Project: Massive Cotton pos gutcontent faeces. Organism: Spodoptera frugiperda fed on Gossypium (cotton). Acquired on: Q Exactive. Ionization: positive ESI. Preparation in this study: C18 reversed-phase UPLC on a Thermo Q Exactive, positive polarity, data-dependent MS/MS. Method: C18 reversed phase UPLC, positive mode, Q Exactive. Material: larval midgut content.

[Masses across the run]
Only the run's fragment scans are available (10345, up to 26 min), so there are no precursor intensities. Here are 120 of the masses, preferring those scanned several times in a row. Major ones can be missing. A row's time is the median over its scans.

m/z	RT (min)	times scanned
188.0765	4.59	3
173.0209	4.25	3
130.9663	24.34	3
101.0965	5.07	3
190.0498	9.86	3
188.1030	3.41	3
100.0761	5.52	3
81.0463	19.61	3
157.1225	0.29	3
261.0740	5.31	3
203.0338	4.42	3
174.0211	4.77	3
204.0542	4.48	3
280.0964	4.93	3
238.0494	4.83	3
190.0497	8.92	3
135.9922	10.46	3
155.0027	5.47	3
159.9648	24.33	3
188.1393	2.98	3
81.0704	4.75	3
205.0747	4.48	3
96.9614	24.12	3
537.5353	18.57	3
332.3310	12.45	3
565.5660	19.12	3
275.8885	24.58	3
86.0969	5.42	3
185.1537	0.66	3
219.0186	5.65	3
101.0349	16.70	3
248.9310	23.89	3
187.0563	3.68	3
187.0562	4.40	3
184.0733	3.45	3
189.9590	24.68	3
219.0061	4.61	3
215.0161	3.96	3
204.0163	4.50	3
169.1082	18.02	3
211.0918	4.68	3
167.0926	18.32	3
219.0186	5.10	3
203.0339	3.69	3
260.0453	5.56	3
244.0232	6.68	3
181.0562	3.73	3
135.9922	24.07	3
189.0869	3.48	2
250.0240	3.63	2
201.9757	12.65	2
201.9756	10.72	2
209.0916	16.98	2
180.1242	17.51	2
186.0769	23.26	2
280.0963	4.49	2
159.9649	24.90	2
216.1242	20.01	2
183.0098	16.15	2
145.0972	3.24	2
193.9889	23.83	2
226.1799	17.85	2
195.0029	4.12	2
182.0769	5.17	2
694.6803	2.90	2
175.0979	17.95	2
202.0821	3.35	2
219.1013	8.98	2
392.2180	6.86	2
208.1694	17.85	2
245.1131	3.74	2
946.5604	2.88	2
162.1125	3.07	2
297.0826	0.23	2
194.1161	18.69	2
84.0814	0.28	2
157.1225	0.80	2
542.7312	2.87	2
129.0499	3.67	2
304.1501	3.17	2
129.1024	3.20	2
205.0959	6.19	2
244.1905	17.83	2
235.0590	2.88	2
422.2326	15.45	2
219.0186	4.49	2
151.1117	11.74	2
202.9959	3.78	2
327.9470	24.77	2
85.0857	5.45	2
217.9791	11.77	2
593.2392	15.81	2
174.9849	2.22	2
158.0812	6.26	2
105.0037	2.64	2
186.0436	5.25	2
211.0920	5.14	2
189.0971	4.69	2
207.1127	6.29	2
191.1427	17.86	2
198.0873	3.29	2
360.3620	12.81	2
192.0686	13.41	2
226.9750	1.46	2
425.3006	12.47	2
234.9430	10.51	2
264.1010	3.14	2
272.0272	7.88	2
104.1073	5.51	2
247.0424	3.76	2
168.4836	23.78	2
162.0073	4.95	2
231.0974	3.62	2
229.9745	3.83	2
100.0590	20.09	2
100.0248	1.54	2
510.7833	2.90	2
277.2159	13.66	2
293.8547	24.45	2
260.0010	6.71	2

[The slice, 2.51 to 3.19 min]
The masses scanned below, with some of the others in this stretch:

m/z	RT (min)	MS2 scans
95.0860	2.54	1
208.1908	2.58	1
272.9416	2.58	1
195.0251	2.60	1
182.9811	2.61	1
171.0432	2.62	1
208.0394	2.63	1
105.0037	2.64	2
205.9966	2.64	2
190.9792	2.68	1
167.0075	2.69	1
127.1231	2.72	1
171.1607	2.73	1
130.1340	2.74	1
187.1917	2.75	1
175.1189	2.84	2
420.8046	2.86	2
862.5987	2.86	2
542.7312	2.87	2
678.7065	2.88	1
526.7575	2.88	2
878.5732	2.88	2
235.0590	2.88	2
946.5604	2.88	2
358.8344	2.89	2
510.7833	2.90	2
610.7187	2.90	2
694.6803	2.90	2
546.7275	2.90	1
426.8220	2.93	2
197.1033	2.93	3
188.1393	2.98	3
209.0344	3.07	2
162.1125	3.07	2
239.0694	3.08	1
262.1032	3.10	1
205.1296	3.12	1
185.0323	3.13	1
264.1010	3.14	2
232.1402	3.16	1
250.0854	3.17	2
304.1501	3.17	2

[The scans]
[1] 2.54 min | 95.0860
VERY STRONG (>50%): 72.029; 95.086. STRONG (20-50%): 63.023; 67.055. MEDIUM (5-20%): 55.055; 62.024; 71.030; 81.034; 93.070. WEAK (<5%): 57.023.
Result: Neutral losses: C2H4 to 67.055. By mass alone: 93.070 C7H9+, 67.055 C5H7+, 55.055 C4H7+.

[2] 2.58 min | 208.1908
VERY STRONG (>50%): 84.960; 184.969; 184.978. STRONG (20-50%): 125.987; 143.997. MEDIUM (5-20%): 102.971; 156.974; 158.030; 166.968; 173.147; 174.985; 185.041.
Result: Reads as inorganic or metal-containing ion.

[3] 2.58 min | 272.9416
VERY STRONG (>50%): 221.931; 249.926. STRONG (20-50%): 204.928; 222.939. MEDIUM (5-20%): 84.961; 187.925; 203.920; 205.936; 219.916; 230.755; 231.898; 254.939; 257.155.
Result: Reads as inorganic or metal-containing ion.

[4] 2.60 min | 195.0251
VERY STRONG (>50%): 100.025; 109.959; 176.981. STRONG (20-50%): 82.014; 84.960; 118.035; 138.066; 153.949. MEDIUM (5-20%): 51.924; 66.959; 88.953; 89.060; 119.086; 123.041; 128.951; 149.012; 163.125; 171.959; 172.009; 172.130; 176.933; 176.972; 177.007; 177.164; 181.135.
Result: No confident match or formula.

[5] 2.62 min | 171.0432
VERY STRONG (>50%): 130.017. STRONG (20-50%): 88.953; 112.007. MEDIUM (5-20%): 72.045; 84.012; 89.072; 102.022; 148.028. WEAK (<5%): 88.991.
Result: By mass alone: 89.072 C3H9N2O+.

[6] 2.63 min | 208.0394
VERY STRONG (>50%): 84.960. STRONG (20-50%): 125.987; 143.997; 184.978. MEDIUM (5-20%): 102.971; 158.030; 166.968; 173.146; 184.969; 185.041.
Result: Reads as inorganic or metal-containing ion.

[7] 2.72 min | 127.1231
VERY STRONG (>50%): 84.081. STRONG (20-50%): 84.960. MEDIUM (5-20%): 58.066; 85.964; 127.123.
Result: Ion C7H15N2+, likely [M+H]+ of C7H14N2; structure open.
Fragment ions:
- 58.066 C3H8N+ loss of C4H7N
- 84.081 C5H10N+ loss of C2H5N
- 127.123 C7H15N2+ precursor

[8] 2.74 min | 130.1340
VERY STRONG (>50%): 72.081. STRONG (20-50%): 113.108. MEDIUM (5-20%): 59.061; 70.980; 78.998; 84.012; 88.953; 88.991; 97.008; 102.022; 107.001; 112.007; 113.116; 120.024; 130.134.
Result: Ion C6H16N3+, likely [M+H]+ of C6H15N3; structure open. Class: Organonitrogen compounds.
Fragment ions:
- 59.061 C2H7N2+ loss of C4H9N
- 72.081 C4H10N+ loss of C2H6N2
- 113.108 C6H13N2+ loss of NH3
- 130.134 C6H16N3+ precursor

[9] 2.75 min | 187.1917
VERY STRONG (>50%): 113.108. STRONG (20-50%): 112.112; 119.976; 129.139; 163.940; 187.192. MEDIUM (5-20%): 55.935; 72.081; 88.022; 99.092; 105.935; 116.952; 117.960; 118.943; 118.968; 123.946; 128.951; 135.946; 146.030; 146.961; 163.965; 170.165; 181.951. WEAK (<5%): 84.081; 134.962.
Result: Ion C9H23N4+, likely [M+H]+ of C9H22N4; structure open.
Fragment ions:
- 72.081 C4H10N+
- 84.081 C5H10N+
- 99.092 C5H11N2+ loss of C4H12N2
- 112.112 C7H14N+ loss of C2H9N3
- 113.108 C6H13N2+ loss of C3H10N2
- 129.139 C7H17N2+ loss of C2H6N2
- 170.165 C9H20N3+ loss of NH3
- 187.192 C9H23N4+ precursor

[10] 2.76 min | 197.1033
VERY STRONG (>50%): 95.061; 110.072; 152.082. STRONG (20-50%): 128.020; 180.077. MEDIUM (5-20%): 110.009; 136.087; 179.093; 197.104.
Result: Ion C8H13N4O2+, likely [M+H]+ of C8H12N4O2; structure open.
Fragment ions:
- 95.061 C5H7N2+
- 110.072 C5H8N3+ loss of C3H5NO2
- 136.087 C7H10N3+ loss of CH3NO2
- 152.082 C7H10N3O+ loss of CH3NO
- 179.093 C8H11N4O+ loss of H2O
- 180.077 C8H10N3O2+ loss of NH3
- 197.104 C8H13N4O2+ precursor

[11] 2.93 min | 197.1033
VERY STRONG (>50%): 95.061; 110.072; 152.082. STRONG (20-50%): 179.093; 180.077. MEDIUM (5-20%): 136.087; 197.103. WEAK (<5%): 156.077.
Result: Composition C8H13N4O2+; not identified further. Class: Carboxylic acids and derivatives.
Fragment ions:
- 95.061 C5H7N2+
- 110.072 C5H8N3+ loss of C3H5NO2
- 136.087 C7H10N3+ loss of CH3NO2
- 152.082 C7H10N3O+ loss of CH3NO
- 156.077 C6H10N3O2+ loss of C2H3N
- 179.093 C8H11N4O+ loss of H2O
- 180.077 C8H10N3O2+ loss of NH3
- 197.103 C8H13N4O2+ precursor

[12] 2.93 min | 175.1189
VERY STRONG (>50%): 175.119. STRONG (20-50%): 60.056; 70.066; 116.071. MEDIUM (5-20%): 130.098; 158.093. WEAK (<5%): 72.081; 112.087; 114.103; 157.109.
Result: [M+H]+ of Arginine (C6H14N4O2); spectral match. NC(N)=NCCCC(N)C(=O)O.
Fragment ions:
- 70.066 C4H8N+
- 72.081 C4H10N+
- 112.087 C5H10N3+ loss of CH5NO2
- 114.103 C5H12N3+ loss of CH3NO2
- 116.071 C5H10NO2+ from *CCCC(N)C(=O)O
- 130.098 C5H12N3O+ loss of CH3NO
- 157.109 C6H13N4O+ loss of H2O
- 158.093 C6H12N3O2+ loss of NH3
- 175.119 C6H15N4O2+ precursor

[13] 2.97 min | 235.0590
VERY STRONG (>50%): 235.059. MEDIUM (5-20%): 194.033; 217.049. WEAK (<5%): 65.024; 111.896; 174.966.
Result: Composition C8H12KN4O2+; not identified further. This ion alone may not settle the call.
Fragment ions:
- 194.033 C6H9KN3O2+ loss of C2H3N
- 217.049 C8H10KN4O+ loss of H2O
- 235.059 C8H12KN4O2+ precursor

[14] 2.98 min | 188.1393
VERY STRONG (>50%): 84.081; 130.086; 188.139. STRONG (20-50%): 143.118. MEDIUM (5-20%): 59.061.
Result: Level 2: NIL | C8H17N3O2 | [M+H]+ | CC(N)=NCCCCC(N)C(=O)O.
Fragment ions:
- 59.061 C2H7N2+
- 84.081 C5H10N+
- 130.086 C6H12NO2+ from *CCCCC(N)C(=O)O
- 143.118 C7H15N2O+ loss of CH3NO
- 188.139 C8H18N3O2+ precursor

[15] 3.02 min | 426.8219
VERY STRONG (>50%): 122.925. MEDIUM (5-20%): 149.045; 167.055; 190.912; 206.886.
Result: Reads as inorganic or metal-containing ion.

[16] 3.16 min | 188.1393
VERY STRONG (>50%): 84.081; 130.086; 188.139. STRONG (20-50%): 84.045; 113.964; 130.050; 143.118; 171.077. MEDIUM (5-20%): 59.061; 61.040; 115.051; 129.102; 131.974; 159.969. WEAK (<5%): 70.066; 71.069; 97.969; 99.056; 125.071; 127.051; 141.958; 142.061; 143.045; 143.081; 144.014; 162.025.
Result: Ion C8H18N3O2+, likely [M+H]+ of C8H17N3O2; structure open.
Fragment ions:
- 59.061 C2H7N2+
- 70.066 C4H8N+
- 84.045 C4H6NO+
- 84.081 C5H10N+
- 99.056 C4H7N2O+ loss of C4H11NO
- 115.051 C4H7N2O2+ loss of C4H11N
- 125.071 C6H9N2O+
- 129.102 C6H13N2O+ loss of C2H5NO
- 130.086 C6H12NO2+ loss of C2H6N2
- 143.081 C6H11N2O2+ loss of C2H7N
- 143.118 C7H15N2O+ loss of CH3NO
- 188.139 C8H18N3O2+ precursor

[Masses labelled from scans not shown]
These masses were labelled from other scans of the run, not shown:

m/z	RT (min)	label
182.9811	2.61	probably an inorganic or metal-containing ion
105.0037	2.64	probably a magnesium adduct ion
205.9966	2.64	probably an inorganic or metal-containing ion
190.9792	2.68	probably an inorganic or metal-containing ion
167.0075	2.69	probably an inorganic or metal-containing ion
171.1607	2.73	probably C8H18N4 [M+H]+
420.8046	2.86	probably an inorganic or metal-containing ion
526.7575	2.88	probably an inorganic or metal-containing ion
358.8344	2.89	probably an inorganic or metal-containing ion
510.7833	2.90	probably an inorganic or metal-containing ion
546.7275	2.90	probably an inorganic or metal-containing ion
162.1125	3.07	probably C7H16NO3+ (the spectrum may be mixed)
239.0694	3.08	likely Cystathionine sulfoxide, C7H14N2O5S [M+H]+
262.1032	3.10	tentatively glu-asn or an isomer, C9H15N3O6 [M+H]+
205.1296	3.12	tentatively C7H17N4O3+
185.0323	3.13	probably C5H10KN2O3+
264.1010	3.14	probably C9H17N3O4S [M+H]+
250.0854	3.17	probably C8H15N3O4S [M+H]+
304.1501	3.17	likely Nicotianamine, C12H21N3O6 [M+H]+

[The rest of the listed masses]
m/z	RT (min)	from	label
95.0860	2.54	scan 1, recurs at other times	unlabelled (perhaps background, or a peak's tail)
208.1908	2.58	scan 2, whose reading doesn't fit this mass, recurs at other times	unlabelled (perhaps background, or a peak's tail)
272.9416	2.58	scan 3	probably an inorganic or metal-containing ion
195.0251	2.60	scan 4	unlabelled
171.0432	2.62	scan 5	unlabelled
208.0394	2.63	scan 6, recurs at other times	probably an inorganic or metal-containing ion (perhaps background, or a peak's tail)
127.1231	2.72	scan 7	probably C7H14N2 [M+H]+
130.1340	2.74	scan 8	probably C6H15N3 [M+H]+
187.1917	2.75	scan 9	probably C9H22N4 [M+H]+
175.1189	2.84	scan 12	putatively Arginine, C6H14N4O2 [M+H]+
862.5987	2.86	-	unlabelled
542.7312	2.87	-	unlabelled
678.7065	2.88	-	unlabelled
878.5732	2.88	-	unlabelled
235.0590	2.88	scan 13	probably C8H12KN4O2+
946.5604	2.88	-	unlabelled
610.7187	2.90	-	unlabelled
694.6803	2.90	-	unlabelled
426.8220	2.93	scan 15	probably an inorganic or metal-containing ion
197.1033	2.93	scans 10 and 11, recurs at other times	probably C8H12N4O2 [M+H]+ (perhaps background, or a peak's tail)
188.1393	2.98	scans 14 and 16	putatively NIL, C8H17N3O2 [M+H]+
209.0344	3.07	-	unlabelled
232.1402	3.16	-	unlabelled